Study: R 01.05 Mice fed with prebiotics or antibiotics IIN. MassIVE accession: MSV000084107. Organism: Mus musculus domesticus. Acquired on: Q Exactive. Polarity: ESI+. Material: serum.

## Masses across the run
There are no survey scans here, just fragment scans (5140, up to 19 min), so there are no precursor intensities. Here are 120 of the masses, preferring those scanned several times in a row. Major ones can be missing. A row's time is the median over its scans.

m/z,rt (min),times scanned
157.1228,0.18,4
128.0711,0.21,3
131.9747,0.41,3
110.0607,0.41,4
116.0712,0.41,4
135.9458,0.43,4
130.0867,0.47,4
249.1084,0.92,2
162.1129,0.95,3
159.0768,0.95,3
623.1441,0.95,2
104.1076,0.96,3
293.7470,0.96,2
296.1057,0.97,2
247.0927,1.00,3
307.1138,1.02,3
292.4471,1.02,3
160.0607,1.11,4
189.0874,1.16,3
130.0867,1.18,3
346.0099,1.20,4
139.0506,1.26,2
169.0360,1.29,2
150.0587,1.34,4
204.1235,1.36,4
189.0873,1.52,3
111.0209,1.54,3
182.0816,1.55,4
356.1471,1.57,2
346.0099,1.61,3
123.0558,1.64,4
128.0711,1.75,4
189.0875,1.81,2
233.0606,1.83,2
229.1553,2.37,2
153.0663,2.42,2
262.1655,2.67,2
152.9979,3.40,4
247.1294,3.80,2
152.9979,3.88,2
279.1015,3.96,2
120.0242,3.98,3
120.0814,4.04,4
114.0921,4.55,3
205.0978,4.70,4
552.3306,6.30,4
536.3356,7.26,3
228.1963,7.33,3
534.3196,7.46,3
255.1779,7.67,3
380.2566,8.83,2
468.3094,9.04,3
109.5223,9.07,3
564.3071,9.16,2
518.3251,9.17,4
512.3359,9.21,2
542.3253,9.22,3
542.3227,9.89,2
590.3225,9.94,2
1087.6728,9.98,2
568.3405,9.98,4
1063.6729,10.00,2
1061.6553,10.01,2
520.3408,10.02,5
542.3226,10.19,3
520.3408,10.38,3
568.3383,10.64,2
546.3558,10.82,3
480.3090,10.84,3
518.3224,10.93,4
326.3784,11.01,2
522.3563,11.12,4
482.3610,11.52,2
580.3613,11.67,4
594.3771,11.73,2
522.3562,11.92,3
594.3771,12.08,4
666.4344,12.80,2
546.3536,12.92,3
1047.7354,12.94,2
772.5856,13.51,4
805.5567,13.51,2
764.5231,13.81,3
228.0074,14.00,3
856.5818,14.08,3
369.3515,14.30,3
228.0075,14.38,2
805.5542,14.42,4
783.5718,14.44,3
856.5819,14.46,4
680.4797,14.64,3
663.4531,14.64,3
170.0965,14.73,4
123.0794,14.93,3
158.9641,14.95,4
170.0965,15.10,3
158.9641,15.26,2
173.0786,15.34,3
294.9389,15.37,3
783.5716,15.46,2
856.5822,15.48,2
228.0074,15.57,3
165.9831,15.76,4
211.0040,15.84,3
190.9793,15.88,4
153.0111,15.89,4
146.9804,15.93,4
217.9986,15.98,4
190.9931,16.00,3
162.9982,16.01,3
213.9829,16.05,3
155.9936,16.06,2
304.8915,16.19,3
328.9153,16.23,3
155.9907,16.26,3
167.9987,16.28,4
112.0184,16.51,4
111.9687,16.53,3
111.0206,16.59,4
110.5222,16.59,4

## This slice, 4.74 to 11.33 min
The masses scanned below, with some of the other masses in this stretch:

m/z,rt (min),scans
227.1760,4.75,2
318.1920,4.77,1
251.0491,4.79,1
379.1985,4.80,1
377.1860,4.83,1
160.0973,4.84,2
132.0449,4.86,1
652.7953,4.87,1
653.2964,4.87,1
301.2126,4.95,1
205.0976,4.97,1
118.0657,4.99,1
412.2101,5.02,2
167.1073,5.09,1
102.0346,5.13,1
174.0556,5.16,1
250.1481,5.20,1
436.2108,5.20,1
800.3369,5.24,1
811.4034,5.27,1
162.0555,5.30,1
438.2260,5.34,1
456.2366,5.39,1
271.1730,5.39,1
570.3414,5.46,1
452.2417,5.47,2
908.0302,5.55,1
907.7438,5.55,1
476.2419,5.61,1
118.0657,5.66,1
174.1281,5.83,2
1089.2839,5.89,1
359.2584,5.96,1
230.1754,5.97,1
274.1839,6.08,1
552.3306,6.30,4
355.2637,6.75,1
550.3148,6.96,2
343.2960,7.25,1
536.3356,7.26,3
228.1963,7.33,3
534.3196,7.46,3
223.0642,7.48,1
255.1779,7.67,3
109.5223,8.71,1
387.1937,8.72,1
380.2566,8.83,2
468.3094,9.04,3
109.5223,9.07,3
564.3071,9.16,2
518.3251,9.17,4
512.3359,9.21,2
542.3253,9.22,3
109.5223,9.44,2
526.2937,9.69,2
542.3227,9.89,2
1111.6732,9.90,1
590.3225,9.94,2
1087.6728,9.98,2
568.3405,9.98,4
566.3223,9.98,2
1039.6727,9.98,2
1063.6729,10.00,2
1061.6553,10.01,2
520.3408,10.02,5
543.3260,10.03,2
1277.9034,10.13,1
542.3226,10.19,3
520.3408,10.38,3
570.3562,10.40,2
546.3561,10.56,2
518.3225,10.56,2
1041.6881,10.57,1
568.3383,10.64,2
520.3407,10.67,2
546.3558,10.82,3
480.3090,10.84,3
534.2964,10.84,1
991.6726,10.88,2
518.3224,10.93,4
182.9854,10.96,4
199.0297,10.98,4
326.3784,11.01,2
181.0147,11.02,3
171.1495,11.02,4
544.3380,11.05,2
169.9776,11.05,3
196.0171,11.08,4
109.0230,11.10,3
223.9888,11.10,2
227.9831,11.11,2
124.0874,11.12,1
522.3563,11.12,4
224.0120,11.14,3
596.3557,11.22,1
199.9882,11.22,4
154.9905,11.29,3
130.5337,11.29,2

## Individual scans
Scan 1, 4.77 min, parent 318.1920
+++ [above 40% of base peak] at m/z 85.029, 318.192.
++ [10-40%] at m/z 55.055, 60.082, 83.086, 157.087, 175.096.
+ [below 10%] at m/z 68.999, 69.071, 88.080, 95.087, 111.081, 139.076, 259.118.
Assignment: Tentatively the lipid CAR 8:1;O2 (C15H27NO6, [M+H]+). Confidence 0.69.

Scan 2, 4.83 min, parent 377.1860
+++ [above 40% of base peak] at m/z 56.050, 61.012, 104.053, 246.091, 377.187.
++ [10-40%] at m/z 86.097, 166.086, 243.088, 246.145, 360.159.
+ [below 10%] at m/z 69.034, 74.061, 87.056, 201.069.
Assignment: Tentatively Met-Asn-Ile, CCC(C)C(NC(=O)C(CC(N)=O)NC(=O)C(N)CCSC)C(=O)O or a related isomer (C15H28N4O5S, [M+H]+). Confidence 0.51.
Candidates for C15H28N4O5S [M+H]+, with the chance of each: Met-Asn-Ile, CCC(C)C(NC(=O)C(CC(N)=O)NC(=O)C(N)CCSC)C(=O)O: 0.35 | none of these: 0.65

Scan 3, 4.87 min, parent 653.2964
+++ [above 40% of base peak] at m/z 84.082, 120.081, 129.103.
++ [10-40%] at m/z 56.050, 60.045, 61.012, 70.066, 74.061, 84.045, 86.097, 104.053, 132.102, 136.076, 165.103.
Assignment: Fragments with one fitting formula: 120.081 C8H10N+, 86.097 C5H12N+, 84.082 C5H10N+, 60.045 C2H6NO+, 56.050 C3H6N+. Often a marker: 120.081 (phenylalanine immonium), 86.097 (leucine or isoleucine immonium), 84.082 (lysine or pipecolate immonium); isomers are possible. Formula: undetermined. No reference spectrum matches.

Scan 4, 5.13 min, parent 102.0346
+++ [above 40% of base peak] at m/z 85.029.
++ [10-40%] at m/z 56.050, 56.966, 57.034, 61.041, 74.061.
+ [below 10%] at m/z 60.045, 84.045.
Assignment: Formula: undetermined. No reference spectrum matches.

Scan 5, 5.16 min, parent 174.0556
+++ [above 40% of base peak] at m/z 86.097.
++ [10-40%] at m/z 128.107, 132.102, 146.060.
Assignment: Precursor loses CO to 146.060. Composition C10H8NO2+; not identified further. This scan alone may not settle the call. Much of the strong signal is not assigned to this ion.

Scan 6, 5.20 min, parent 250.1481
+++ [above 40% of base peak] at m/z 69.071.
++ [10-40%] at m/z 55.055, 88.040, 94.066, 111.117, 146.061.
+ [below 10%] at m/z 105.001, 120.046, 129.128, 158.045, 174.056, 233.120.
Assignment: Fragments: 111.117 C8H15+, 94.066 C6H8N+, 88.040 C3H6NO2+, 69.071 C5H9+. Best ion formula, uncertain: C11H24NO3S+. Confidence 0.59.
Candidates for C11H23NO3S [M+H]+, with the chance of each: 2-amino-3-(8-hydroxyoctylsulfanyl)propanoic acid, NC(CSCCCCCCCCO)C(=O)O: 0.38 | none of these: 0.62

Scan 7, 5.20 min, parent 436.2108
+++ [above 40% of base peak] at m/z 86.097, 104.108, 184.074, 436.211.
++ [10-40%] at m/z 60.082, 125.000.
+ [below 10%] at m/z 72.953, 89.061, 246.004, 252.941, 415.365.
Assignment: Best ion formula, uncertain: C19H35NO8P+. Confidence 0.66.

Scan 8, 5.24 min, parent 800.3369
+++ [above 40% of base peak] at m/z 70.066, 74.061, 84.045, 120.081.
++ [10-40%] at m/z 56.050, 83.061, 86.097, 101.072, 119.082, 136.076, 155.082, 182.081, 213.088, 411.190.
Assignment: Fragments with one fitting formula: 120.081 C8H10N+, 86.097 C5H12N+, 84.045 C4H6NO+, 74.061 C3H8NO+, 70.066 C4H8N+. Often a marker: 120.081 (phenylalanine immonium), 86.097 (leucine or isoleucine immonium), 84.045 (glutamate or glutamine fragment); isomers are possible. Formula: undetermined. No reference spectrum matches.

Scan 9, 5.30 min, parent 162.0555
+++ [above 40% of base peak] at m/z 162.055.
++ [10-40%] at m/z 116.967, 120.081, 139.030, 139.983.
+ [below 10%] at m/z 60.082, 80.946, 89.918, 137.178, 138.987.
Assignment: Formula: undetermined. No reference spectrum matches.

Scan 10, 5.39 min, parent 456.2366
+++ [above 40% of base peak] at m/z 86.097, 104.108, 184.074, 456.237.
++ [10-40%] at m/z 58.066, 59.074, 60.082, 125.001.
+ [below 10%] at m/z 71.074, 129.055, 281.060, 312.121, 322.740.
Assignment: C19H39NO9P+; most likely C19H38NO9P as [M+H]+. No structure assigned. Confidence 0.87. Likely class: Glycerophospholipids.
Candidates for C19H38NO9P [M+H]+, with the chance of each: CCOC(=O)CCCCCCCC(=O)OCC(O)COP(=O)([O-])OCC[N+](C)(C)C (in silico): 0.13 | none of these: 0.87

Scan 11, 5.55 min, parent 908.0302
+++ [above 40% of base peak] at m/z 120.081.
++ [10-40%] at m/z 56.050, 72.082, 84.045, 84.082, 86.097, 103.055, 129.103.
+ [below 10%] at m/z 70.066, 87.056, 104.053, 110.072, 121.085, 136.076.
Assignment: Fragments with one fitting formula: 120.081 C8H10N+, 86.097 C5H12N+, 84.082 C5H10N+, 72.082 C4H10N+, 56.050 C3H6N+. Often a marker: 120.081 (phenylalanine immonium), 86.097 (leucine or isoleucine immonium), 84.082 (lysine or pipecolate immonium); isomers are possible. Formula: undetermined. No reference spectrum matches.

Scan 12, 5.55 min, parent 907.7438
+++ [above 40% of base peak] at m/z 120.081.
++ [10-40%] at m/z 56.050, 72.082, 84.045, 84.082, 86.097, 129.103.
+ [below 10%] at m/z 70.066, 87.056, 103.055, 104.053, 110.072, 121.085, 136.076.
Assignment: Fragments with one fitting formula: 120.081 C8H10N+, 86.097 C5H12N+, 84.082 C5H10N+, 72.082 C4H10N+, 56.050 C3H6N+. Often a marker: 120.081 (phenylalanine immonium), 86.097 (leucine or isoleucine immonium), 84.082 (lysine or pipecolate immonium); isomers are possible. Formula: undetermined. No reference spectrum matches.

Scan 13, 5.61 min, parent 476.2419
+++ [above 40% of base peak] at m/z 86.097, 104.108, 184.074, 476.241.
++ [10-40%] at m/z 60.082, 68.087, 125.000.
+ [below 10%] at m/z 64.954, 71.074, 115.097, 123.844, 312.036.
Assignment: Formula candidates: C22H39NO8P+, score 0.69; C27H35NNaO5+, score 0.10. The first would be C22H38NO8P as [M+H]+. If C22H39NO8P+: fragment formulas: 184.074 C5H15NO4P+, 86.097 C5H12N+. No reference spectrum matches.

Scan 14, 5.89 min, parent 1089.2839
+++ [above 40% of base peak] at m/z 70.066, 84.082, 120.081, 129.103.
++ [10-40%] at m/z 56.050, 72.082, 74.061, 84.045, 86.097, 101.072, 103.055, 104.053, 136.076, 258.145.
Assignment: Fragments with one fitting formula: 120.081 C8H10N+, 86.097 C5H12N+, 84.082 C5H10N+, 84.045 C4H6NO+, 70.066 C4H8N+. Often a marker: 120.081 (phenylalanine immonium), 86.097 (leucine or isoleucine immonium), 84.082 (lysine or pipecolate immonium); isomers are possible. Formula: undetermined. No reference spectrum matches.

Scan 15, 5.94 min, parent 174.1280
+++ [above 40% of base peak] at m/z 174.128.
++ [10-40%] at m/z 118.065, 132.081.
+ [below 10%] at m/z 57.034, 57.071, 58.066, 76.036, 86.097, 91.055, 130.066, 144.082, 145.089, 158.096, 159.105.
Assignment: Precursor loses C3H6 to 132.081, C4H8 to 118.065. Assigned ions: 144.082 C10H10N+, 132.081 C9H10N+, 118.065 C8H8N+, 86.097 C5H12N+. Likely 2,2,4-Trimethyl-1,2-dihydroquinoline, CC1=CC(C)(C)Nc2ccccc21 (C12H15N, [M+H]+). Confidence 0.79.
Candidates for C12H15N [M+H]+, with the chance of each: 2,2,4-Trimethyl-1,2-dihydroquinoline, CC1=CC(C)(C)Nc2ccccc21: 0.79 | none of these: 0.21

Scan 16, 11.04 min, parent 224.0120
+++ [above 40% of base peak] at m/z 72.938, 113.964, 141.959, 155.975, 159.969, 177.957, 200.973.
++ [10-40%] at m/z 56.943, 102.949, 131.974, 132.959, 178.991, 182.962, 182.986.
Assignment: Likely inorganic or metal-containing ion. Confidence 0.80.

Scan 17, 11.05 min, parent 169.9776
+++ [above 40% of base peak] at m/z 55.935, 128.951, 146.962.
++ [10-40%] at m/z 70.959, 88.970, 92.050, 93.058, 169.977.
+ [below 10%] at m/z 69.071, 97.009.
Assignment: Likely inorganic or metal-containing ion. Confidence 0.80.

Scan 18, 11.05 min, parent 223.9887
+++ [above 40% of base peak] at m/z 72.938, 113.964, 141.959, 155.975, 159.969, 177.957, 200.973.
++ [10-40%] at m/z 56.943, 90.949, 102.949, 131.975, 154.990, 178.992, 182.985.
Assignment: Likely inorganic or metal-containing ion. Confidence 0.80.

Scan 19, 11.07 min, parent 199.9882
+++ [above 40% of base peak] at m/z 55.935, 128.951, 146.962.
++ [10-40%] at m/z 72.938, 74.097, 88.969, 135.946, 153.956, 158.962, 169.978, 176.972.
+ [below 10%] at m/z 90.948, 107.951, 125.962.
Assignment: Likely inorganic or metal-containing ion. Confidence 0.80.

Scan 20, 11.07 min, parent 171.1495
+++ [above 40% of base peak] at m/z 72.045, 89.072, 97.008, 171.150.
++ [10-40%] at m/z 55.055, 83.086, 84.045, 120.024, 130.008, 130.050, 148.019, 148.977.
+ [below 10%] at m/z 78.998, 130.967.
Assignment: C9H19N2O+; most likely C9H18N2O as [M+H]+. No structure assigned. Confidence 0.79.
Candidates for C9H18N2O [M+H]+, with the chance of each: 3-Cyclohexyl-1,1-dimethylurea, CN(C)C(=O)NC1CCCCC1: 0.43 | none of these: 0.57

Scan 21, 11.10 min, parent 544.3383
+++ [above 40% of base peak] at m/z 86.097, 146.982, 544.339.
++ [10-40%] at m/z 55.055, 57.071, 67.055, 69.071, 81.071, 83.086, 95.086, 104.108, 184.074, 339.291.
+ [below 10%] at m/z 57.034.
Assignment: Likely the lipid LPC 18:1 (C26H52NO7P, [M+Na]+). Confidence 0.88.

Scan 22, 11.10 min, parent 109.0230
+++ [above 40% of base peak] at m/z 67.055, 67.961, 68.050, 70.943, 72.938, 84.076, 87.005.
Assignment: Likely inorganic or metal-containing ion. This scan alone may not settle the call. Confidence 0.78.

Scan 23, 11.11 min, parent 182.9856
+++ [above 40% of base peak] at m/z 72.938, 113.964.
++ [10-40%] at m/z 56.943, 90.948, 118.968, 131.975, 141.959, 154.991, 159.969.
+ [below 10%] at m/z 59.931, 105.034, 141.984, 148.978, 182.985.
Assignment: Likely inorganic or metal-containing ion. Confidence 0.80.

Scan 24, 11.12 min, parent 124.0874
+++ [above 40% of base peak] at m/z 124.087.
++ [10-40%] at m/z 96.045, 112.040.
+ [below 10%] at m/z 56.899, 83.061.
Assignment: Best ion formula, uncertain: C6H10N3+. This scan alone may not settle the call.

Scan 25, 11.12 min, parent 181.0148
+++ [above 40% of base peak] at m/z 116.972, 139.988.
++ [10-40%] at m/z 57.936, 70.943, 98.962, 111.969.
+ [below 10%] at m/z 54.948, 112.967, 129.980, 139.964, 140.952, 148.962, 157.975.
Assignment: Likely inorganic or metal-containing ion. Confidence 0.80.

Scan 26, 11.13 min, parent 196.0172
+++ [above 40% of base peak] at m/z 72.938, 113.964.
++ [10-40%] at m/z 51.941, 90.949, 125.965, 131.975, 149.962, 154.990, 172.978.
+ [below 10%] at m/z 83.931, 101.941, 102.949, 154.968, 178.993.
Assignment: Likely inorganic or metal-containing ion. Confidence 0.80.

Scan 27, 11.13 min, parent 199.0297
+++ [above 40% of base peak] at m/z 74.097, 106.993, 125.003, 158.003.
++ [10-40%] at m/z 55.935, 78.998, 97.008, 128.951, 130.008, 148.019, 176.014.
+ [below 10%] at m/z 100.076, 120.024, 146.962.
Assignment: Formula: undetermined. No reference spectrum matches.

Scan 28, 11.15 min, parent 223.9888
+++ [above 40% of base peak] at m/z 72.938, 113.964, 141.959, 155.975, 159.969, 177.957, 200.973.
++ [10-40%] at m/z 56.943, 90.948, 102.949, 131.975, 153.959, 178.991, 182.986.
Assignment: Likely inorganic or metal-containing ion. Confidence 0.80.

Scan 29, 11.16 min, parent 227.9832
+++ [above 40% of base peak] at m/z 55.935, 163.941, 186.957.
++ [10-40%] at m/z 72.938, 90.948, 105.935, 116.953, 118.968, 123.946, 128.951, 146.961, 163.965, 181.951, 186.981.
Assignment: Likely inorganic or metal-containing ion. Confidence 0.80.

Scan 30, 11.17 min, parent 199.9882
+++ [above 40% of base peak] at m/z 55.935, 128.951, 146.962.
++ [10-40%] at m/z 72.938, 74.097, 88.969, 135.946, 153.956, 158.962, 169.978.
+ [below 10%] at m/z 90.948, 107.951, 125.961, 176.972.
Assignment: Likely inorganic or metal-containing ion. Confidence 0.80.

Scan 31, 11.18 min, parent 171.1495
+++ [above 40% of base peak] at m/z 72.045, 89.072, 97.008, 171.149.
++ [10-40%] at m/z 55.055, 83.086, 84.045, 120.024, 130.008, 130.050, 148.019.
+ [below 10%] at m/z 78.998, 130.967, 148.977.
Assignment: C9H19N2O+; most likely C9H18N2O as [M+H]+. No structure assigned. Confidence 0.79.
Candidates for C9H18N2O [M+H]+, with the chance of each: 3-Cyclohexyl-1,1-dimethylurea, CN(C)C(=O)NC1CCCCC1: 0.43 | none of these: 0.57

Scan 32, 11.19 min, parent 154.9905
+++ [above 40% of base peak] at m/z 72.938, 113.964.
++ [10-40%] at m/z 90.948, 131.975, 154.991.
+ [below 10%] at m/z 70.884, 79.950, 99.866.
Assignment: Likely inorganic or metal-containing ion. Confidence 0.80.

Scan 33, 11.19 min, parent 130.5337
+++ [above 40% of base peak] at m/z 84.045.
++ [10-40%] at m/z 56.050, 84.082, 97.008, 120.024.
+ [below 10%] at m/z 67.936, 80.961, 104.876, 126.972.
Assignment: Formula: undetermined. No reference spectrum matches.

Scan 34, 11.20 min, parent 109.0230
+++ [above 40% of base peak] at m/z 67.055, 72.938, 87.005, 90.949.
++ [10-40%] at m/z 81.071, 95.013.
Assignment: Likely inorganic or metal-containing ion. This scan alone may not settle the call. Confidence 0.78.

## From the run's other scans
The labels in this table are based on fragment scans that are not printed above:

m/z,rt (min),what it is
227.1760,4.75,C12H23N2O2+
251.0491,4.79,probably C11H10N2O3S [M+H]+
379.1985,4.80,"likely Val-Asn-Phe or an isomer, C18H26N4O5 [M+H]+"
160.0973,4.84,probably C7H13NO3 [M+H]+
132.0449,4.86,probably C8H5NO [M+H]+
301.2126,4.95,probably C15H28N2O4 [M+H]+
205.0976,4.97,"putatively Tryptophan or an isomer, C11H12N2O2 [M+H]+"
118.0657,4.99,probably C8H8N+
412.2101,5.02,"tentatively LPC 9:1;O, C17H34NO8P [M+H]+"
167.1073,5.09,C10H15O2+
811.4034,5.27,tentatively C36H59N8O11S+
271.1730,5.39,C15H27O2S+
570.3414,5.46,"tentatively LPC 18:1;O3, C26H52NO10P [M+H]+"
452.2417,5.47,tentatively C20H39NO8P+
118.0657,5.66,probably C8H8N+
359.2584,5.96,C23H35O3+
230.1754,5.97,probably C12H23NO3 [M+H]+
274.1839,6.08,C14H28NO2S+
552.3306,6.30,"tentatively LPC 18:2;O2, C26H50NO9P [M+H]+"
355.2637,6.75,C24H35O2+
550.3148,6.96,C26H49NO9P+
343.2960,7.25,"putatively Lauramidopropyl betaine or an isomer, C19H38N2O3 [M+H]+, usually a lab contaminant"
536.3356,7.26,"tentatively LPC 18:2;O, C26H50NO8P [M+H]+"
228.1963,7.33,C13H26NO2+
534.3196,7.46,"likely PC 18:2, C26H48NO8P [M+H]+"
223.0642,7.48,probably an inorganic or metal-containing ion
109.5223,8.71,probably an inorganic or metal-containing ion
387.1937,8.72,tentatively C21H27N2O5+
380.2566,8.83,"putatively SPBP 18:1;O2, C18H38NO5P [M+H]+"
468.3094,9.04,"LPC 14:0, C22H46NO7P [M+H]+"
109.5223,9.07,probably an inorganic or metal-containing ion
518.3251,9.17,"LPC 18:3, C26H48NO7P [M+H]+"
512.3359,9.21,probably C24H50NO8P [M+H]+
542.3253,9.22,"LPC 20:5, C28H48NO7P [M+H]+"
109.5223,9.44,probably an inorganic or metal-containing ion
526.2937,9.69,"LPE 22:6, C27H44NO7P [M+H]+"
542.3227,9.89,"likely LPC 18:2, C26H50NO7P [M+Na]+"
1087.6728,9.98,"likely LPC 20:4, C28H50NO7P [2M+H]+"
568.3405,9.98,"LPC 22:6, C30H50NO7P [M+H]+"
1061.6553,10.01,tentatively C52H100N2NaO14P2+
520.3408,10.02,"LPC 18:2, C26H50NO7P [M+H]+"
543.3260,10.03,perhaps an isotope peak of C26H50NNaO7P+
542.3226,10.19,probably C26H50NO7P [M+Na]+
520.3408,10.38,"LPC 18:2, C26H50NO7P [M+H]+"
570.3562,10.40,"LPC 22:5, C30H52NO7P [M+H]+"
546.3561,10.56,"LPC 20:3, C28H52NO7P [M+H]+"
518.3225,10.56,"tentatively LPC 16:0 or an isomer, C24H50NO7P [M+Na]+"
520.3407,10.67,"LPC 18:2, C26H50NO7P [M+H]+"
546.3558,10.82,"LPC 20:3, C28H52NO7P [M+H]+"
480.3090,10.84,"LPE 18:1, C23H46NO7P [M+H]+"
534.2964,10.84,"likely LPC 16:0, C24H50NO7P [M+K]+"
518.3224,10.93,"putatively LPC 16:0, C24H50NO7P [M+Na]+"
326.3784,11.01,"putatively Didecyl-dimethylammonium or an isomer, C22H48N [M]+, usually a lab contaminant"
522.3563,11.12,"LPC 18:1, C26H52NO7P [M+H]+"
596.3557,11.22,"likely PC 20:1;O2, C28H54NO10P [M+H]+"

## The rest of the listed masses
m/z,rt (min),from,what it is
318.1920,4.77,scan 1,"tentatively CAR 8:1;O2, C15H27NO6 [M+H]+"
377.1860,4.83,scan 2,"tentatively Met-Asn-Ile or an isomer, C15H28N4O5S [M+H]+"
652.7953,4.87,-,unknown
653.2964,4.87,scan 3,unknown
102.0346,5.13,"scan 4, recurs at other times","unknown (perhaps background, or a peak's tail)"
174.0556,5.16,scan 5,probably C10H8NO2+ (the spectrum may be mixed)
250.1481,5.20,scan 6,tentatively C11H24NO3S+
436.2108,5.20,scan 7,tentatively C19H35NO8P+
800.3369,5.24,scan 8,unknown
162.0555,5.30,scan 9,unknown
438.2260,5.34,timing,probably [M+H-H2O]+ of the molecule that gives 456.2366 (C19H38NO9P)
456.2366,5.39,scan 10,probably C19H38NO9P [M+H]+
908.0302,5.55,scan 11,unknown
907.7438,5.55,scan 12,unknown
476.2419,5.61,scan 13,unknown
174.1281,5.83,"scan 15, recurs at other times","likely 2,2,4-Trimethyl-1,2-dihydroquinoline, C12H15N [M+H]+, usually a lab contaminant (perhaps background, or a peak's tail)"
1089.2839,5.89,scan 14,unknown
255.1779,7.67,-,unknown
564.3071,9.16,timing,probably [M+Na]+ of the molecule that gives 542.3253 (LPC 20:5)
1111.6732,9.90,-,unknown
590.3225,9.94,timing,probably [M+Na]+ of the molecule that gives 568.3405 (LPC 22:6)
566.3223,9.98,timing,probably [M+Na]+ of the molecule that gives 1087.6728 (likely LPC 20:4)
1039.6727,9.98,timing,probably [2M+H]+ of the molecule that gives 520.3408 (LPC 18:2)
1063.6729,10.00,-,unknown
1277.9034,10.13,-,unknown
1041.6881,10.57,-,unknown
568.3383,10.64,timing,probably [M+Na]+ of the molecule that gives 546.3561 (LPC 20:3)
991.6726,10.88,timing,probably [2M+H]+ of the molecule that gives 518.3224 (putatively LPC 16:0)
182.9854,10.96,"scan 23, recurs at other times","probably an inorganic or metal-containing ion (perhaps background, or a peak's tail)"
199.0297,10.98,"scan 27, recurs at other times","unknown (perhaps background, or a peak's tail)"
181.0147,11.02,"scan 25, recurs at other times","probably an inorganic or metal-containing ion (perhaps background, or a peak's tail)"
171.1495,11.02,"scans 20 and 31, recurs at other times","probably C9H18N2O [M+H]+ (perhaps background, or a peak's tail)"
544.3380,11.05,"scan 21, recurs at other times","likely LPC 18:1, C26H52NO7P [M+Na]+ (perhaps background, or a peak's tail)"
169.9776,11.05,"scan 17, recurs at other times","probably an inorganic or metal-containing ion (perhaps background, or a peak's tail)"
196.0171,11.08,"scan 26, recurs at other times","probably an inorganic or metal-containing ion (perhaps background, or a peak's tail)"
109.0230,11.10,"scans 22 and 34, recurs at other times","probably an inorganic or metal-containing ion (perhaps background, or a peak's tail)"
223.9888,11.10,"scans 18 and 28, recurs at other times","probably an inorganic or metal-containing ion (perhaps background, or a peak's tail)"
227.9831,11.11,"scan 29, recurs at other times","probably an inorganic or metal-containing ion (perhaps background, or a peak's tail)"
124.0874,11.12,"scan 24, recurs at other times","tentatively C6H10N3+ (perhaps background, or a peak's tail)"
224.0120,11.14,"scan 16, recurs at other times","probably an inorganic or metal-containing ion (perhaps background, or a peak's tail)"
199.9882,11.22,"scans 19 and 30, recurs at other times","probably an inorganic or metal-containing ion (perhaps background, or a peak's tail)"
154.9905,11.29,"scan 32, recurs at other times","probably an inorganic or metal-containing ion (perhaps background, or a peak's tail)"
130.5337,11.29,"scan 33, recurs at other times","unknown (perhaps background, or a peak's tail)"

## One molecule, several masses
- At 5.39 min, 2 masses probably come from one molecule, C19H38NO9P: 456.2366 [M+H]+ and 438.2260 [M+H-H2O]+.
- At 9.22 min, 2 masses probably come from one molecule, LPC 20:5 (C28H48NO7P): 542.3253 [M+H]+ and 564.3071 [M+Na]+.
- At 9.98 min, 2 masses probably come from one molecule, likely LPC 20:4 (C28H50NO7P): 1087.6728 [2M+H]+ and 566.3223 [M+Na]+.
- At 9.98 min, 2 masses probably come from one molecule, LPC 22:6 (C30H50NO7P): 568.3405 [M+H]+ and 590.3225 [M+Na]+.
- At 10.02 min, 2 masses probably come from one molecule, LPC 18:2 (C26H50NO7P): 520.3408 [M+H]+ and 1039.6727 [2M+H]+.
- At 10.56 min, 2 masses probably come from one molecule, LPC 20:3 (C28H52NO7P): 546.3561 [M+H]+ and 568.3383 [M+Na]+.
- At 10.93 min, 2 masses probably come from one molecule, putatively LPC 16:0 (C24H50NO7P): 518.3224 [M+Na]+ and 991.6726 [2M+H]+.